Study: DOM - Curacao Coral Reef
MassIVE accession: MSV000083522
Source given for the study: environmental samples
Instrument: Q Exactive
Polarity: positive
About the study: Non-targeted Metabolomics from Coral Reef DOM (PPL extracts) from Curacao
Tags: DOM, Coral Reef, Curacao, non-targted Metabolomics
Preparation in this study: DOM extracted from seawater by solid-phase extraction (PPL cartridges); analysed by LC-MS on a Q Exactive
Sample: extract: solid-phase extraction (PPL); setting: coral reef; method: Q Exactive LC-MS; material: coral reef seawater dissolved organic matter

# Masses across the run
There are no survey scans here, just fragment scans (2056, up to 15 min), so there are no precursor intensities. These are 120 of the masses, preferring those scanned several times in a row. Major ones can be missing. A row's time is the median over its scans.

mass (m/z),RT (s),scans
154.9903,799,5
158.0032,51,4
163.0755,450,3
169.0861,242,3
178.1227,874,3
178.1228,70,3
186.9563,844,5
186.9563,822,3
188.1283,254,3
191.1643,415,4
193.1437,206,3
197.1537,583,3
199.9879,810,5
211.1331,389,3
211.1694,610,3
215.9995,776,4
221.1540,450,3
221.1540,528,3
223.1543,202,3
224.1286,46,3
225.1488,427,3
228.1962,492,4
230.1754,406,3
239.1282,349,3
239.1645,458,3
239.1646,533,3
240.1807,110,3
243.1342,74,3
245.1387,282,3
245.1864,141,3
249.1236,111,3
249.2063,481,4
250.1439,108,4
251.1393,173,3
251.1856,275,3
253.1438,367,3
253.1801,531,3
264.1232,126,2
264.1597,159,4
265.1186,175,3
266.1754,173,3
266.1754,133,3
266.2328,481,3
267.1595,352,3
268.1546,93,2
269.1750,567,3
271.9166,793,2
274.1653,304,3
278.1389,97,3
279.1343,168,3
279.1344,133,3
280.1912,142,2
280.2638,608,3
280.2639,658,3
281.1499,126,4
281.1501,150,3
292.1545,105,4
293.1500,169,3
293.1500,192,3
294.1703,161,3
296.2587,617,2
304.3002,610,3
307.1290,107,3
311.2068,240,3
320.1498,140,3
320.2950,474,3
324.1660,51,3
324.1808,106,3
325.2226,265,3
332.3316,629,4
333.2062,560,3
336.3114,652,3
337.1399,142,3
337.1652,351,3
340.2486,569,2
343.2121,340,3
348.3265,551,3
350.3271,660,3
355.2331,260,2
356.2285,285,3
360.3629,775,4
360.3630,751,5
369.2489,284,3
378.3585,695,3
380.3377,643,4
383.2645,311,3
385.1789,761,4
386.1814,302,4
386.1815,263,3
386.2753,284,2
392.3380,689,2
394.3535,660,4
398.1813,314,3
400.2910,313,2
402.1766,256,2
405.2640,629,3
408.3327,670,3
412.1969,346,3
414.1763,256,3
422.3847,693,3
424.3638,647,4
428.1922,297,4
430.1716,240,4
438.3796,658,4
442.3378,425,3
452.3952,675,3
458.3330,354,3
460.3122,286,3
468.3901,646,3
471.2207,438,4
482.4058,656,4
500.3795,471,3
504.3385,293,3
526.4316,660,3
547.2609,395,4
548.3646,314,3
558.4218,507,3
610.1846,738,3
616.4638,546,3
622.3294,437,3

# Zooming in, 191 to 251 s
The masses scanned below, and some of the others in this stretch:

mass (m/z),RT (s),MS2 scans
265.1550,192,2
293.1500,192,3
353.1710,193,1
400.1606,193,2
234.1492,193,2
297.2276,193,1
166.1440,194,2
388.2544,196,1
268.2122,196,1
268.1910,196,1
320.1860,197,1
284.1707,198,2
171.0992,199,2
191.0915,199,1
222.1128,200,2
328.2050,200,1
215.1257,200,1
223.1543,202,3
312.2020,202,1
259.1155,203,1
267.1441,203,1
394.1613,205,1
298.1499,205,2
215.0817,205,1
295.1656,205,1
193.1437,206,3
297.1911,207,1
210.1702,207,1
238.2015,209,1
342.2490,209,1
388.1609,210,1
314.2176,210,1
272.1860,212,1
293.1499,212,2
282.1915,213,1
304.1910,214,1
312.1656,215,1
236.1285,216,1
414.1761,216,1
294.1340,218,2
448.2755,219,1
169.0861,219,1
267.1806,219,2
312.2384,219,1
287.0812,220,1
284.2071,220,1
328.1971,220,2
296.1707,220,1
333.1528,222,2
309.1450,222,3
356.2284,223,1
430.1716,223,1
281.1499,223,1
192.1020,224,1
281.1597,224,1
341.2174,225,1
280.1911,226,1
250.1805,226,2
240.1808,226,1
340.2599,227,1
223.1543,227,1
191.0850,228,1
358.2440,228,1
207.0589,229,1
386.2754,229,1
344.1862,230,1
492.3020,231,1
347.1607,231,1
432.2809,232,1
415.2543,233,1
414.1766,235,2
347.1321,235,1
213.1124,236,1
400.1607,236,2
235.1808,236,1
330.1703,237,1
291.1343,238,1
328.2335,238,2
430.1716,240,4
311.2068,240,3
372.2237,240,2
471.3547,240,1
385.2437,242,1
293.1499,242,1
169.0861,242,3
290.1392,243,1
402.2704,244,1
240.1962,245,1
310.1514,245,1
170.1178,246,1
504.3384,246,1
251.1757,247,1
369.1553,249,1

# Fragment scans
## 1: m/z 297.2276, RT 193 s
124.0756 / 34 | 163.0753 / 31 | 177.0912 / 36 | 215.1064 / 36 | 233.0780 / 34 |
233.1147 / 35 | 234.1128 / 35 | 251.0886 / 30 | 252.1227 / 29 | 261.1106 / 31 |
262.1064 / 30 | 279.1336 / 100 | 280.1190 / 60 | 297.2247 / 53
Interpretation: The ion is C14H33O6+. A better scan would help confirm this.

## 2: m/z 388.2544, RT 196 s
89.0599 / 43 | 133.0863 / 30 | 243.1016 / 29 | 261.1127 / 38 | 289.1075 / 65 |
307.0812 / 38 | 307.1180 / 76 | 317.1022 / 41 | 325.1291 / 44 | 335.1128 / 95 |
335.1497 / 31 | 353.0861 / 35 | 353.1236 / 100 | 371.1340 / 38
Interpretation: The ion is C16H38NO9+. Much of the strong signal is not assigned to this ion.

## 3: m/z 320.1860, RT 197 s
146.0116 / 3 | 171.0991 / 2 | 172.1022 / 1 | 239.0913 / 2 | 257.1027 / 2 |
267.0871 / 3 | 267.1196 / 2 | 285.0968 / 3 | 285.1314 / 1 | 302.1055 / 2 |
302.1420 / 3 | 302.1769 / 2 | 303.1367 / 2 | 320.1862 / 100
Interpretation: The ion is C18H26NO4+. A better scan would help confirm this.

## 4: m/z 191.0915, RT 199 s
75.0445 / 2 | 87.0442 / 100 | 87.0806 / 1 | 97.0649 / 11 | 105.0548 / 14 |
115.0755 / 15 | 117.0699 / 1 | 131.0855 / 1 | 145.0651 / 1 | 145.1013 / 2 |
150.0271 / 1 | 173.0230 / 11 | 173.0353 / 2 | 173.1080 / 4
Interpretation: C8H15O5+; most likely C8H14O5 as [M+H]+. No structure assigned.
Peaks:
  87.0442 C4H7O2+
  97.0649 C6H9O+ (C2H6O4 lost)
  105.0548 C4H9O3+ (C4H6O2 lost)
  115.0755 C6H11O2+ (C2H4O3 lost)
Possible structures for C8H14O5 [M+H]+ (probability):
  CC(O)CC(=O)OC(C)CC(=O)O (14%)
  something else (86%)

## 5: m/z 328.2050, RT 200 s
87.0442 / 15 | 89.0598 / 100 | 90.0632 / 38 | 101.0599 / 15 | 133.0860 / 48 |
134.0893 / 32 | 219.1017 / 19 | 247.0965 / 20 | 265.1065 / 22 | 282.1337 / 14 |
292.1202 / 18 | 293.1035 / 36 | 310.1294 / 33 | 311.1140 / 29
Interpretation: The ion is C14H31O8+. What was isolated is the M+1 isotope of that ion.

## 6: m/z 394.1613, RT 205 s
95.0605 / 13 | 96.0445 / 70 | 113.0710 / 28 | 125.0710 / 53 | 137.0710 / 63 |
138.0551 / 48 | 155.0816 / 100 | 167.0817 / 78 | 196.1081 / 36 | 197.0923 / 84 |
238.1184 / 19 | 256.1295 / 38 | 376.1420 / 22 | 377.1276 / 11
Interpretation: Tentative composition C18H24N3O7+.
Peaks:
  95.0605 C5H7N2+
  96.0445 C5H6NO+
  113.0710 C5H9N2O+
  125.0710 C6H9N2O+
  137.0710 C7H9N2O+
  138.0551 C7H8NO2+
  155.0816 C7H11N2O2+
  167.0817 C8H11N2O2+
  196.1081 C9H14N3O2+
  197.0923 C9H13N2O3+
  238.1184 C11H16N3O3+
  256.1295 C11H18N3O4+

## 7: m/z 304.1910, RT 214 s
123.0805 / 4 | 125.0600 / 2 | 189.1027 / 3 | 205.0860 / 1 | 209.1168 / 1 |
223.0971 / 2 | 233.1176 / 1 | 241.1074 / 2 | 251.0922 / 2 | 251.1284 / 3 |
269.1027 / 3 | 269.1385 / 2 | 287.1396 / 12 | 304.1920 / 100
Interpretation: Tentative composition C18H26NO3+.

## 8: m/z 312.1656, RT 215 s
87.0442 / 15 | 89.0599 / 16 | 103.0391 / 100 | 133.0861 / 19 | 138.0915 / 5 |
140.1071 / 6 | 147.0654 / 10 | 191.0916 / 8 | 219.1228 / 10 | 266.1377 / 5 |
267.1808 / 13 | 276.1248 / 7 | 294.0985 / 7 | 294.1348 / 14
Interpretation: Tentative composition C12H26NO8+.
Peaks:
  87.0442 C4H7O2+
  89.0599 C4H9O2+
  103.0391 C4H7O3+
  133.0861 C6H13O3+
  138.0915 C8H12NO+
  140.1071 C8H14NO+
  147.0654 C6H11O4+
  191.0916 C8H15O5+
  219.1228 C10H19O5+ (C2H7NO3 lost)

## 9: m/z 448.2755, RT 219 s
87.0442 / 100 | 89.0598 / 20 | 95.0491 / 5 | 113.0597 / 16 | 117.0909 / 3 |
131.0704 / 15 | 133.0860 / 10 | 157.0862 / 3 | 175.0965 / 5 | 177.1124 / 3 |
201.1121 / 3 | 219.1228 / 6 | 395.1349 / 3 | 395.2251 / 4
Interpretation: Tentative composition C18H42NO11+.
Peaks:
  87.0442 C4H7O2+
  89.0598 C4H9O2+
  95.0491 C6H7O+
  113.0597 C6H9O2+
  131.0704 C6H11O3+
  133.0860 C6H13O3+
  175.0965 C8H15O4+
  219.1228 C10H19O5+

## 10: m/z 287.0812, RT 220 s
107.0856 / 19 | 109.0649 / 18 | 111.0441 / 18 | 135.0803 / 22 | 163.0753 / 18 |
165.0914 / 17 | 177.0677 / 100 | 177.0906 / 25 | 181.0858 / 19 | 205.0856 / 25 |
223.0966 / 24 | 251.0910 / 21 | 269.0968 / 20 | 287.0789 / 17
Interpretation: Low-mass fragments fit 165.0914 C10H13O2+, 135.0803 C9H11O+, 111.0441 C6H7O2+, 109.0649 C7H9O+, 107.0856 C8H11+. No confident formula. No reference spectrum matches.

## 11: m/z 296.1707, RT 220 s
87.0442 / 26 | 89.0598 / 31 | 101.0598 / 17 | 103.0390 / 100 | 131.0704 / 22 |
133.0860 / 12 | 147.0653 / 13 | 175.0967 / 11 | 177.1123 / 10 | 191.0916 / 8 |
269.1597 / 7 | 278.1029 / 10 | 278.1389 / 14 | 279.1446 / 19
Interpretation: [M+NH4]+ of C12H22O7; best candidate, uncertain: 1,4,7,10,13,16-hexaoxacyclooctadecan-2-one, O=C1COCCOCCOCCOCCOCCO1.
Peaks:
  87.0442 C4H7O2+
  89.0598 C4H9O2+
  101.0598 C5H9O2+
  103.0390 C4H7O3+
  131.0704 C6H11O3+
  133.0860 C6H13O3+
  147.0653 C6H11O4+
  175.0967 C8H15O4+
  177.1123 C8H17O4+
  191.0916 C8H15O5+
  269.1597 C11H25O7+ (HCN lost)
  279.1446 C12H23O7+ (NH3 lost)
Possible structures for C12H22O7 [M+NH4]+ (probability):
  1,4,7,10,13,16-hexaoxacyclooctadecan-2-one, O=C1COCCOCCOCCOCCOCCO1 (64%)
  something else (36%)

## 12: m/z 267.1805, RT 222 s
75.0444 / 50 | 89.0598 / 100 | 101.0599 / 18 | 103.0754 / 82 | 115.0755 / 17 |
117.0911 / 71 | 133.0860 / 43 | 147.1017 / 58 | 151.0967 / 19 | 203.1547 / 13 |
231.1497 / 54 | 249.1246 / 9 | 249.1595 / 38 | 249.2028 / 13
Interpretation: Formula candidates: C12H27O6+, score 0.68. Top candidate: [M+H]+ of C12H26O6. If C12H27O6+: assigned ions: 151.0967 C6H15O4+, 147.1017 C7H15O3+, 133.0860 C6H13O3+, 117.0911 C6H13O2+, 115.0755 C6H11O2+, 103.0754 C5H11O2+, 101.0599 C5H9O2+, 89.0598 C4H9O2+, 75.0444 C3H7O2+. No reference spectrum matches.

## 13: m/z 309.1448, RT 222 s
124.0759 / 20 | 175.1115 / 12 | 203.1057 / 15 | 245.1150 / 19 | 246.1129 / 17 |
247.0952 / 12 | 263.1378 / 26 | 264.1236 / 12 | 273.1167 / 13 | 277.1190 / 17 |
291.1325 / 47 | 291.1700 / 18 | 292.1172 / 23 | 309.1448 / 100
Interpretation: The ion is C15H21N2O5+.
Peaks:
  124.0759 C7H10NO+
  175.1115 C12H15O+
  203.1057 C13H15O2+
  246.1129 C14H16NO3+ (CH5NO2 lost)
  264.1236 C14H18NO4+ (CH3NO lost)
  277.1190 C14H17N2O4+ (CH4O lost)
  292.1172 C15H18NO5+ (NH3 lost)
  309.1448 C15H21N2O5+ precursor

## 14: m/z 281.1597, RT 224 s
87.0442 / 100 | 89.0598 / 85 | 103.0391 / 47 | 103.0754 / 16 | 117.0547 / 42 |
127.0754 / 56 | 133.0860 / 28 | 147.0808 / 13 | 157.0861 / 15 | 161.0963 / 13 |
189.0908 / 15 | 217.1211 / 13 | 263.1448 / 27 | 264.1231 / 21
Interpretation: Tentative composition C12H25O7+.
Peaks:
  87.0442 C4H7O2+
  89.0598 C4H9O2+
  103.0391 C4H7O3+
  103.0754 C5H11O2+
  117.0547 C5H9O3+
  127.0754 C7H11O2+
  133.0860 C6H13O3+
  147.0808 C10H11O+
  161.0963 C11H13O+

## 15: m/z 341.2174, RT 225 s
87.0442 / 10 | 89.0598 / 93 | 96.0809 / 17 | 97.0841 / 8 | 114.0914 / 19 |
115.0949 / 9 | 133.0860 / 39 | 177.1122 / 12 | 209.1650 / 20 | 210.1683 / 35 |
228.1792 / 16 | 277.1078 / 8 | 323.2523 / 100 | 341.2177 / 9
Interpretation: C15H33O8+; most likely C15H32O8 as [M+H]+. No structure assigned.

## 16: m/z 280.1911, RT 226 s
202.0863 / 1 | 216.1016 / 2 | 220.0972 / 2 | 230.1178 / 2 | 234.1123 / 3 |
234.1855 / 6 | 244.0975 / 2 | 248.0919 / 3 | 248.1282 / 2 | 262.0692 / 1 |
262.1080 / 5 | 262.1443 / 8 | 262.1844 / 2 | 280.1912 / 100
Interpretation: Tentative composition C16H26NO3+.

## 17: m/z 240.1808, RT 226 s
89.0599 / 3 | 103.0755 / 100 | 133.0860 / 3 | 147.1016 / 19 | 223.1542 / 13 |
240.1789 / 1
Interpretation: Tetraglyme, COCCOCCOCCOCCOC; C10H22O5, [M+NH4]+. No standard was run. Likely class: Organooxygen compounds.
Peaks:
  103.0755 C5H11O2+
  147.1016 C7H15O3+
  223.1542 C10H23O5+ (NH3 lost)
  240.1789 C10H26NO5+ precursor
Possible structures for C10H22O5 [M+NH4]+ (probability):
  Tetraglyme, COCCOCCOCCOCCOC (97%)
  something else (3%)

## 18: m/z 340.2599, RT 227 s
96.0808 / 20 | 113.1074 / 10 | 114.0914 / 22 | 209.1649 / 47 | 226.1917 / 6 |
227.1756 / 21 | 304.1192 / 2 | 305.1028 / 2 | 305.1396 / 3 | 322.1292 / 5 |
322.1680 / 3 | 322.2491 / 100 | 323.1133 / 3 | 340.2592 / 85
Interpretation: [M+H]+ of C18H33N3O3; best candidate, uncertain: O=C1CCCCCNC(=O)CCCCCNC(=O)CCCCCN1.
Peaks:
  96.0808 C6H10N+
  113.1074 C6H13N2+
  114.0914 C6H12NO+
  209.1649 C12H21N2O+
  226.1917 C12H24N3O+
  227.1756 C12H23N2O2+
  322.2491 C18H32N3O2+ (H2O lost)
  340.2592 C18H34N3O3+ precursor
Possible structures (probability):
  O=C1CCCCCNC(=O)CCCCCNC(=O)CCCCCN1 as [M+H]+ (69%)
  6-[6-(6-aminohexanoylamino)hexanoylamino]hexanoic acid, NCCCCCC(=O)NCCCCCC(=O)NCCCCCC(=O)O as [M+H-H2O]+ (3%)
  something else (28%)

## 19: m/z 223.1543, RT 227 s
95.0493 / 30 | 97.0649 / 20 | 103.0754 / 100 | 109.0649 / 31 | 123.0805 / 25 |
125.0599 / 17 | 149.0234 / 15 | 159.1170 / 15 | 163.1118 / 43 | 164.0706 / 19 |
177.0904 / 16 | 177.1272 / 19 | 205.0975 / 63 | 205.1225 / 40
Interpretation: Appears at about the same time as scan 17, and together they fit one molecule, C10H22O5, as [M+NH4]+ there and [M+H]+ here. [M+H]+ of C10H22O5; a weak lead is Tetraglyme, COCCOCCOCCOCCOC or something close to it.

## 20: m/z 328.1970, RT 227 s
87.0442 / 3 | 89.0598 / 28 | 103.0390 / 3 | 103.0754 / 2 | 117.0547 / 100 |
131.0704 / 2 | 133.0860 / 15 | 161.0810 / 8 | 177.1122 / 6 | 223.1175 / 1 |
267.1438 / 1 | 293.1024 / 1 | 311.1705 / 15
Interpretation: Likely COC(=O)COCCOCCOCCOCCOCCO (C13H26O8, [M+NH4]+).
Peaks:
  89.0598 C4H9O2+
  117.0547 C5H9O3+
  133.0860 C6H13O3+
  161.0810 C7H13O4+
  177.1122 C8H17O4+
  311.1705 C13H27O8+ (NH3 lost)
Possible structures for C13H26O8 [M+NH4]+ (probability):
  COC(=O)COCCOCCOCCOCCOCCO (73%)
  something else (27%)

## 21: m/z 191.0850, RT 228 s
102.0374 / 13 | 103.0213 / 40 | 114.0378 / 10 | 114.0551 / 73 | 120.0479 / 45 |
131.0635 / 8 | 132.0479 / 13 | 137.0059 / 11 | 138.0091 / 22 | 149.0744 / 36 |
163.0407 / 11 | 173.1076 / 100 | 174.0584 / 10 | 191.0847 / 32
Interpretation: C7H15N2O2S+; most likely C7H14N2O2S as [M+H]+. No structure assigned. Likely class: Carboxylic acids and derivatives. A better scan would help confirm this.
Peaks:
  102.0374 C4H8NS+ (C3H7NO2 lost)
  103.0213 C4H7OS+ (C3H8N2O lost)
  114.0378 C5H8NS+ (C2H7NO2 lost)
  114.0551 C5H8NO2+ (C2H7NS lost)
  120.0479 C4H10NOS+ (C3H5NO lost)
  131.0635 C5H11N2S+ (C2H4O2 lost)
  132.0479 C5H10NOS+ (C2H5NO lost)
  149.0744 C5H13N2OS+ (C2H2O lost)
  174.0584 C7H12NO2S+ (NH3 lost)
  191.0847 C7H15N2O2S+ precursor
Possible structures for C7H14N2O2S [M+H]+ (probability):
  S-[2-(3-aminopropanoylamino)ethyl] ethanethioate, CC(=O)SCCNC(=O)CCN (34%)
  CC(=O)NCCC(=O)SCCN (in silico) (3%)
  something else (63%)

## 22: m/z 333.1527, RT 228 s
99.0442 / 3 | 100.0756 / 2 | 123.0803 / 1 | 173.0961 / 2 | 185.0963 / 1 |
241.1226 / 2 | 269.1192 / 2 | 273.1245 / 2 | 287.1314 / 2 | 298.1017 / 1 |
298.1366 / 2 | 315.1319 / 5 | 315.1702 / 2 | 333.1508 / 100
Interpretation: Appears at about the same time as scan 20, and together they fit one molecule, C13H26O8, as [M+NH4]+ there and [M+Na]+ here. That would make the ion C13H26NaO8+.

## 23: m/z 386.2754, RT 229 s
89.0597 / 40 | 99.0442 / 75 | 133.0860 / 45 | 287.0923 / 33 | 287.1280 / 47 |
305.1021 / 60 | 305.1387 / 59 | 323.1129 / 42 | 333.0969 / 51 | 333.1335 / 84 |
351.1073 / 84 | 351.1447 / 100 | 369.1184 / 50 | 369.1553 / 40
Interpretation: The ion is C17H40NO8+. A better scan would help confirm this. Much of the strong signal is not assigned to this ion.

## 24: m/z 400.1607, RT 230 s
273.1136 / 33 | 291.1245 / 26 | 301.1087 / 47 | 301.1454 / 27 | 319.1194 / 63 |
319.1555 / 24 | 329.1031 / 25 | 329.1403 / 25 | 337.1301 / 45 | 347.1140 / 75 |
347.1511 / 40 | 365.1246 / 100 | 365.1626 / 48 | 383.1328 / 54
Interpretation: C18H26NO9+; most likely C18H22O9 as [M+NH4]+. No structure assigned.

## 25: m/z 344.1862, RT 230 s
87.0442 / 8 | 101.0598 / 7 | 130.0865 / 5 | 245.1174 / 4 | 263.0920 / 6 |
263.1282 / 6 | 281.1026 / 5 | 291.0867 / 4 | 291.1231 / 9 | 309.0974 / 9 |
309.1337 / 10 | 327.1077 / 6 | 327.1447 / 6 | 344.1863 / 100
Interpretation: Low-mass fragments fit 130.0865 C6H12NO2+, 101.0598 C5H9O2+, 87.0442 C4H7O2+. No confident formula. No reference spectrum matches.

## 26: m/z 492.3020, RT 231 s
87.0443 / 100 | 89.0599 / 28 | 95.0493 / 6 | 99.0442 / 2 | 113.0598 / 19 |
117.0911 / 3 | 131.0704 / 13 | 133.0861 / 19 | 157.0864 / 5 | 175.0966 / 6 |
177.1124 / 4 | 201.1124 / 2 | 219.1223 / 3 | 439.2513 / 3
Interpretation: [M+NH4]+ of C20H42O12; a weak lead is OCCOCCOCCOCCOCCOOCCOCCOCCOCCOCCO or something close to it.
Peaks:
  87.0443 C4H7O2+
  89.0599 C4H9O2+
  95.0493 C6H7O+
  113.0598 C6H9O2+
  131.0704 C6H11O3+
  133.0861 C6H13O3+
  157.0864 C8H13O3+
  175.0966 C8H15O4+
  177.1124 C8H17O4+
Possible structures for C20H42O12 [M+NH4]+ (probability):
  OCCOCCOCCOCCOCCOOCCOCCOCCOCCOCCO (20%)
  something else (80%)

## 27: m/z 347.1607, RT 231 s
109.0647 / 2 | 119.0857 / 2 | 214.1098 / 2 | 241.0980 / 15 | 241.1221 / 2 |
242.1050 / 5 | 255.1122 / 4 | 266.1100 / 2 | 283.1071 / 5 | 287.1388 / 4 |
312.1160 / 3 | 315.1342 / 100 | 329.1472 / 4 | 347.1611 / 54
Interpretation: [M+H]+ of C18H22N2O5; a weak lead is COc1cc(-c2nc3c(n2O)C(=O)CC(C)(C)C3)cc(OC)c1OC or something close to it.
Peaks:
  241.0980 C14H13N2O2+
  283.1071 C16H15N2O3+
  287.1388 C16H19N2O3+ (C2H4O2 lost)
  315.1342 C17H19N2O4+ (CH4O lost)
  347.1611 C18H23N2O5+ precursor

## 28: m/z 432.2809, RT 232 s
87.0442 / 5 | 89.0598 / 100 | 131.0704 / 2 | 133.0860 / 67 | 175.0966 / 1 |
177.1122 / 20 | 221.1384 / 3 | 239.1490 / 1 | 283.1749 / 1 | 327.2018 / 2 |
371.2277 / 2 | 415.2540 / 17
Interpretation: Likely Nonaethylene glycol, OCCOCCOCCOCCOCCOCCOCCOCCOCCO (C18H38O10, [M+NH4]+). Likely class: Organooxygen compounds.
Peaks:
  87.0442 C4H7O2+
  89.0598 C4H9O2+
  133.0860 C6H13O3+
  177.1122 C8H17O4+
  415.2540 C18H39O10+ (NH3 lost)
Possible structures for C18H38O10 [M+NH4]+ (probability):
  Nonaethylene glycol, OCCOCCOCCOCCOCCOCCOCCOCCOCCO (88%)
  something else (12%)

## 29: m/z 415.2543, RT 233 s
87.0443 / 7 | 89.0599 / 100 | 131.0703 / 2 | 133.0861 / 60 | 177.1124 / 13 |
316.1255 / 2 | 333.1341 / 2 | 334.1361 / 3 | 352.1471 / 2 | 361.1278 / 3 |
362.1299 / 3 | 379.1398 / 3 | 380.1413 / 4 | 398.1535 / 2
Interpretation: Elutes with scan 28, and the two masses fit one molecule, C18H38O10, as [M+NH4]+ there and [M+H]+ here. Likely Nonaethylene glycol, OCCOCCOCCOCCOCCOCCOCCOCCOCCO (C18H38O10, [M+H]+). Likely class: Organooxygen compounds.
Peaks:
  87.0443 C4H7O2+
  89.0599 C4H9O2+
  133.0861 C6H13O3+
  177.1124 C8H17O4+
Possible structures for C18H38O10 [M+H]+ (probability):
  Nonaethylene glycol, OCCOCCOCCOCCOCCOCCOCCOCCOCCO (89%)
  something else (11%)

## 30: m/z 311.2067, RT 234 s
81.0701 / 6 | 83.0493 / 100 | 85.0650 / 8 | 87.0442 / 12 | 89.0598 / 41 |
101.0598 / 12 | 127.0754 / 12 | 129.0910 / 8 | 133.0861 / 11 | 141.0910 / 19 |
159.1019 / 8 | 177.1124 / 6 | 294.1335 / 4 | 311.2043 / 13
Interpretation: C14H31O7+; most likely C14H30O7 as [M+H]+. No structure assigned. A better scan would help confirm this.
Peaks:
  81.0701 C6H9+
  83.0493 C5H7O+
  85.0650 C5H9O+
  87.0442 C4H7O2+
  89.0598 C4H9O2+
  101.0598 C5H9O2+
  127.0754 C7H11O2+
  129.0910 C7H13O2+
  133.0861 C6H13O3+
  141.0910 C8H13O2+
  159.1019 C8H15O3+
  177.1124 C8H17O4+
  311.2043 C14H31O7+ precursor

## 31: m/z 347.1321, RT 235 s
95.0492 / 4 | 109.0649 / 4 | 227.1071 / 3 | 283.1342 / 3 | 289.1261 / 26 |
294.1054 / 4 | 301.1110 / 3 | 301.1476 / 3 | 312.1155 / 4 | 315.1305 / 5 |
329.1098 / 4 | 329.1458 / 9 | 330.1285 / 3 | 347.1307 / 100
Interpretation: C13H24NaO9+; most likely C13H24O9 as [M+Na]+. No structure assigned. Another ion of the same compound would help confirm this.
Peaks:
  95.0492 C6H7O+
  109.0649 C7H9O+
  289.1261 C11H22NaO7+ (C2H2O2 lost)
  347.1307 C13H24NaO9+ precursor

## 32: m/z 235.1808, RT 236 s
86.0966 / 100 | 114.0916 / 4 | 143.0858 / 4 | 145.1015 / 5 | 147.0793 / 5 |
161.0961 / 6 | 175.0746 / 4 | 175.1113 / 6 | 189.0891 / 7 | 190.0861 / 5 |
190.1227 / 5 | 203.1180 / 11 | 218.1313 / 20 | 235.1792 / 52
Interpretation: C14H23N2O+; most likely C14H22N2O as [M+H]+. No structure assigned. A better scan would help confirm this.
Peaks:
  86.0966 C5H12N+
  114.0916 C6H12NO+
  143.0858 C11H11+
  145.1015 C11H13+ (C3H10N2O lost)
  161.0961 C11H13O+ (C3H10N2 lost)
  175.1113 C12H15O+ (C2H8N2 lost)
  190.1227 C12H16NO+ (C2H7N lost)
  235.1792 C14H23N2O+ precursor

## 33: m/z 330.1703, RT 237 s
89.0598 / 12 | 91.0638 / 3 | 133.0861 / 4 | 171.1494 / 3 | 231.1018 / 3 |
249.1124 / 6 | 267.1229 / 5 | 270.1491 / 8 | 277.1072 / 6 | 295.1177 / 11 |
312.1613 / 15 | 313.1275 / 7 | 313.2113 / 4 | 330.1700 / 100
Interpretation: Tentative composition C19H24NO4+.
Peaks:
  231.1018 C14H15O3+ (C5H9NO lost)
  249.1124 C14H17O4+ (C5H7N lost)
  270.1491 C17H20NO2+ (C2H4O2 lost)
  330.1700 C19H24NO4+ precursor
Possible structures for C19H23NO4 [M+H]+ (probability):
  Naloxol, C=CCN1CCC23c4c5ccc(O)c4OC2C(O)CCC3(O)C1C5 (21%)
  something else (79%)

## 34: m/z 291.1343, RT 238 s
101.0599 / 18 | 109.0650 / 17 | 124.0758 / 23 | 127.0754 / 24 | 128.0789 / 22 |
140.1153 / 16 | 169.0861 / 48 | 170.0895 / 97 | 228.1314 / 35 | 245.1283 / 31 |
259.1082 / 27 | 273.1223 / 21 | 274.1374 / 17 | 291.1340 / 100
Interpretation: The ion is C15H19N2O4+.

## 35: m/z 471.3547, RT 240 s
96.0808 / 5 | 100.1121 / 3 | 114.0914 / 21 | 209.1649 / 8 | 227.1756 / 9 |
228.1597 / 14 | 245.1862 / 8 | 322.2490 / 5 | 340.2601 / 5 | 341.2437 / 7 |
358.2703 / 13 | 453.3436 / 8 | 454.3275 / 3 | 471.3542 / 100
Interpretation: Likely NCCCCCC(=O)NCCCCCC(=O)NCCCCCC(=O)NCCCCCC(=O)O (C24H46N4O5, [M+H]+). Likely class: Fatty Acyls.
Peaks:
  96.0808 C6H10N+
  100.1121 C6H14N+
  114.0914 C6H12NO+
  209.1649 C12H21N2O+
  227.1756 C12H23N2O2+
  228.1597 C12H22NO3+
  245.1862 C12H25N2O3+
  322.2490 C18H32N3O2+
  340.2601 C18H34N3O3+
  341.2437 C18H33N2O4+
  358.2703 C18H36N3O4+
  453.3436 C24H45N4O4+ (H2O lost)
  454.3275 C24H44N3O5+ (NH3 lost)
  471.3542 C24H47N4O5+ precursor
Possible structures for C24H46N4O5 [M+H]+ (probability):
  NCCCCCC(=O)NCCCCCC(=O)NCCCCCC(=O)NCCCCCC(=O)O (77%)
  something else (23%)

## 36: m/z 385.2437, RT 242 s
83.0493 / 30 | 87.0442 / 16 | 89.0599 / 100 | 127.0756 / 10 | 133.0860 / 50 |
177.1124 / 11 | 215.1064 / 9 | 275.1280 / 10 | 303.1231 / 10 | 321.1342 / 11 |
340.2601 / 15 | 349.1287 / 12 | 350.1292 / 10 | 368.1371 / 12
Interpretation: C17H37O9+; most likely C17H36O9 as [M+H]+. No structure assigned. A better scan would help confirm this.
Peaks:
  83.0493 C5H7O+
  87.0442 C4H7O2+
  89.0599 C4H9O2+
  127.0756 C7H11O2+
  133.0860 C6H13O3+
  177.1124 C8H17O4+

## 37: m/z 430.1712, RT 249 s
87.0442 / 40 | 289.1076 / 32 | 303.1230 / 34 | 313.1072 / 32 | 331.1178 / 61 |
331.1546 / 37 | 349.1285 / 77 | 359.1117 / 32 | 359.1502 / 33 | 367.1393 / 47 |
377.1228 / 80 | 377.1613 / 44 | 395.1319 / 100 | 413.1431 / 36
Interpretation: C19H28NO10+; most likely C19H24O10 as [M+NH4]+. No structure assigned.
Peaks:
  87.0442 C4H7O2+
  289.1076 C16H17O5+
  303.1230 C17H19O5+
  313.1072 C18H17O5+
  331.1178 C18H19O6+
  349.1285 C18H21O7+
  359.1117 C19H19O7+
  367.1393 C18H23O8+ (CH5NO2 lost)
  377.1228 C19H21O8+ (2 H2O + NH3 lost)

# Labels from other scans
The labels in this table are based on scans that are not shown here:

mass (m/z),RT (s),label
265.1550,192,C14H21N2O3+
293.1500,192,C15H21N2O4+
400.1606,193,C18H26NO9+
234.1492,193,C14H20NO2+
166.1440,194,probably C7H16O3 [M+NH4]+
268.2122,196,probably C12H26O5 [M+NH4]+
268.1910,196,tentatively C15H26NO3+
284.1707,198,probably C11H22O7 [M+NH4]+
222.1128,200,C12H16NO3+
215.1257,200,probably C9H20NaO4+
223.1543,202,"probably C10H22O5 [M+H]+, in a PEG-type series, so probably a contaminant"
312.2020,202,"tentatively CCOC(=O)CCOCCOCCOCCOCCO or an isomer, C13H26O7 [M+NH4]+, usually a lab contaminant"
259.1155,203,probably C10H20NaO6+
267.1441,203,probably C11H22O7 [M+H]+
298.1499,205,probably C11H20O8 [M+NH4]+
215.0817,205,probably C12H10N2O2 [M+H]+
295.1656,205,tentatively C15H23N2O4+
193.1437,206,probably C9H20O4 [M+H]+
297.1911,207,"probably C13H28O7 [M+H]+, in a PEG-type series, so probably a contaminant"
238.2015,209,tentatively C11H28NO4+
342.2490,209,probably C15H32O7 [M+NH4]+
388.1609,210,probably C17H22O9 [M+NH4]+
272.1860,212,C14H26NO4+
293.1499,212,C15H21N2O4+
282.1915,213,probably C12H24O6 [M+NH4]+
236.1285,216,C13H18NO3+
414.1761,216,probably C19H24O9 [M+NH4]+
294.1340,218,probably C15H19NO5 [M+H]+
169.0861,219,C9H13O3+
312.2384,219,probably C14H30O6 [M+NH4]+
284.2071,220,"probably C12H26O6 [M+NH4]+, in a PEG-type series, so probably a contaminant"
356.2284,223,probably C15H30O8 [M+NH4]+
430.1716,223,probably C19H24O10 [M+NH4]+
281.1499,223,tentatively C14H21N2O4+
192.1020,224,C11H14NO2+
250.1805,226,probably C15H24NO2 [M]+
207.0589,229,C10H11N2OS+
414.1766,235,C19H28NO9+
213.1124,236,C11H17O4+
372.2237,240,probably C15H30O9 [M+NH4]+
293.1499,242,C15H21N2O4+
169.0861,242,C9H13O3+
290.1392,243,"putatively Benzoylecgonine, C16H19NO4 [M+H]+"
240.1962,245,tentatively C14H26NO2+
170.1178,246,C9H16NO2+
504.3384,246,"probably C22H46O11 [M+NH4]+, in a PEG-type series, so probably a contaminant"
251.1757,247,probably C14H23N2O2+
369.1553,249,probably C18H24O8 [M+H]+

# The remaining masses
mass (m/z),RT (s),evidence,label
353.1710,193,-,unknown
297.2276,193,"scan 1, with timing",probably [2M+H]+ of the molecule that gives 166.1440 (C7H16O3)
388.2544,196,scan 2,"probably C16H38NO9+ (the spectrum may be mixed), in a PEG-type series, so probably a contaminant"
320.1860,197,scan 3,probably C18H26NO4+
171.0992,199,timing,probably [M+Na]+ of the molecule that gives 166.1440 (C7H16O3)
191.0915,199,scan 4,probably C8H14O5 [M+H]+
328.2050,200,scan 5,perhaps an isotope peak of C14H31O8+
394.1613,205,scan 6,tentatively C18H24N3O7+
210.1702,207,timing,probably [M+NH4]+ of the molecule that gives 193.1437 (C9H20O4)
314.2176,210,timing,"probably [M+NH4]+ of the molecule that gives 297.1911 (C13H28O7), in a PEG-type series, so probably a contaminant"
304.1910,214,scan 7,tentatively C18H26NO3+
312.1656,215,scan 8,tentatively C12H26NO8+
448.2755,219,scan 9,"tentatively C18H42NO11+, in a PEG-type series, so probably a contaminant"
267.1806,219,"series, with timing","probably [M+H]+ of the molecule that gives 284.2071 (C12H26O6), in a PEG-type series, so probably a contaminant"
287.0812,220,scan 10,unknown
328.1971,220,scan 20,"likely COC(=O)COCCOCCOCCOCCOCCO, C13H26O8 [M+NH4]+, usually a lab contaminant"
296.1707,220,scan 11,"tentatively 1,4,7,10,13,16-hexaoxacyclooctadecan-2-one, C12H22O7 [M+NH4]+, usually a lab contaminant"
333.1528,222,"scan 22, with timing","probably [M+Na]+ of the molecule that gives 328.1971 (likely COC(=O)COCCOCCOCCOCCOCCO), usually a lab contaminant"
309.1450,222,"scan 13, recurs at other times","C15H21N2O5+ (perhaps background, or a peak's tail)"
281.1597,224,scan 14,tentatively C12H25O7+
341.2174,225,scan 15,"probably C15H32O8 [M+H]+, in a PEG-type series, so probably a contaminant"
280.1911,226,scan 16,tentatively C16H26NO3+
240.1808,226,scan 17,"Tetraglyme, C10H22O5 [M+NH4]+, usually a lab contaminant"
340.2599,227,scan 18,"tentatively O=C1CCCCCNC(=O)CCCCCNC(=O)CCCCCN1, C18H33N3O3 [M+H]+, usually a lab contaminant"
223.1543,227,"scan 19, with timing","probably [M+H]+ of the molecule that gives 240.1808 (Tetraglyme), usually a lab contaminant"
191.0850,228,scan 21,probably C7H14N2O2S [M+H]+
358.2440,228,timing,"probably [M+NH4]+ of the molecule that gives 341.2174 (C15H32O8), in a PEG-type series, so probably a contaminant"
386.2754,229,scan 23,probably C17H40NO8+ (the spectrum may be mixed)
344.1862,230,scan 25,unknown
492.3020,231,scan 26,"tentatively OCCOCCOCCOCCOCCOOCCOCCOCCOCCOCCO or an isomer, C20H42O12 [M+NH4]+, usually a lab contaminant"
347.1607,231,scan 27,"tentatively COc1cc(-c2nc3c(n2O)C(=O)CC(C)(C)C3)cc(OC)c1OC or an isomer, C18H22N2O5 [M+H]+"
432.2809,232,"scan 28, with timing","probably [M+NH4]+ of the molecule that gives 415.2543 (likely Nonaethylene glycol), usually a lab contaminant"
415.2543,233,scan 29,"likely Nonaethylene glycol, C18H38O10 [M+H]+, usually a lab contaminant"
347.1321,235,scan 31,probably C13H24O9 [M+Na]+
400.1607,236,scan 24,probably C18H22O9 [M+NH4]+
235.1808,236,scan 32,probably C14H22N2O [M+H]+
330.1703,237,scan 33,tentatively C19H24NO4+
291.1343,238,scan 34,probably C15H19N2O4+
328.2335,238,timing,"probably [M+NH4]+ of the molecule that gives 311.2068 (C14H30O7), in a PEG-type series, so probably a contaminant"
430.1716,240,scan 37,probably C19H24O10 [M+NH4]+
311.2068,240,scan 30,"probably C14H30O7 [M+H]+, in a PEG-type series, so probably a contaminant"
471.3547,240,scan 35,"likely NCCCCCC(=O)NCCCCCC(=O)NCCCCCC(=O)NCCCCCC(=O)O, C24H46N4O5 [M+H]+, usually a lab contaminant"
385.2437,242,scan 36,"probably C17H36O9 [M+H]+, in a PEG-type series, so probably a contaminant"
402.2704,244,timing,"probably [M+NH4]+ of the molecule that gives 385.2437 (C17H36O9), in a PEG-type series, so probably a contaminant"
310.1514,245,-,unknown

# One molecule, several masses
- At 194 s, 3 masses probably come from one molecule, C7H16O3: 166.1440 [M+NH4]+, 171.0992 [M+Na]+ and 297.2276 [2M+H]+.
- At 206 s, 2 masses probably come from one molecule, C9H20O4: 193.1437 [M+H]+ and 210.1702 [M+NH4]+.
- At 207 s, 2 masses probably come from one molecule, C13H28O7, in a PEG-type series, so probably a contaminant: 297.1911 [M+H]+ and 314.2176 [M+NH4]+.
- At 220 s, 2 masses probably come from one molecule, C12H26O6, in a PEG-type series, so probably a contaminant: 284.2071 [M+NH4]+ and 267.1806 [M+H]+.
- At 220 s, 2 masses probably come from one molecule, likely COC(=O)COCCOCCOCCOCCOCCO (C13H26O8), usually a lab contaminant: 328.1971 [M+NH4]+ and 333.1528 [M+Na]+.
- At 225 s, 2 masses probably come from one molecule, C15H32O8, in a PEG-type series, so probably a contaminant: 341.2174 [M+H]+ and 358.2440 [M+NH4]+.
- At 226 s, 2 masses probably come from one molecule, Tetraglyme (C10H22O5), usually a lab contaminant: 240.1808 [M+NH4]+ and 223.1543 [M+H]+.
- At 233 s, 2 masses probably come from one molecule, likely Nonaethylene glycol (C18H38O10), usually a lab contaminant: 415.2543 [M+H]+ and 432.2809 [M+NH4]+.
- At 240 s, 2 masses probably come from one molecule, C14H30O7, in a PEG-type series, so probably a contaminant: 311.2068 [M+H]+ and 328.2335 [M+NH4]+.
- At 242 s, 2 masses probably come from one molecule, C17H36O9, in a PEG-type series, so probably a contaminant: 385.2437 [M+H]+ and 402.2704 [M+NH4]+.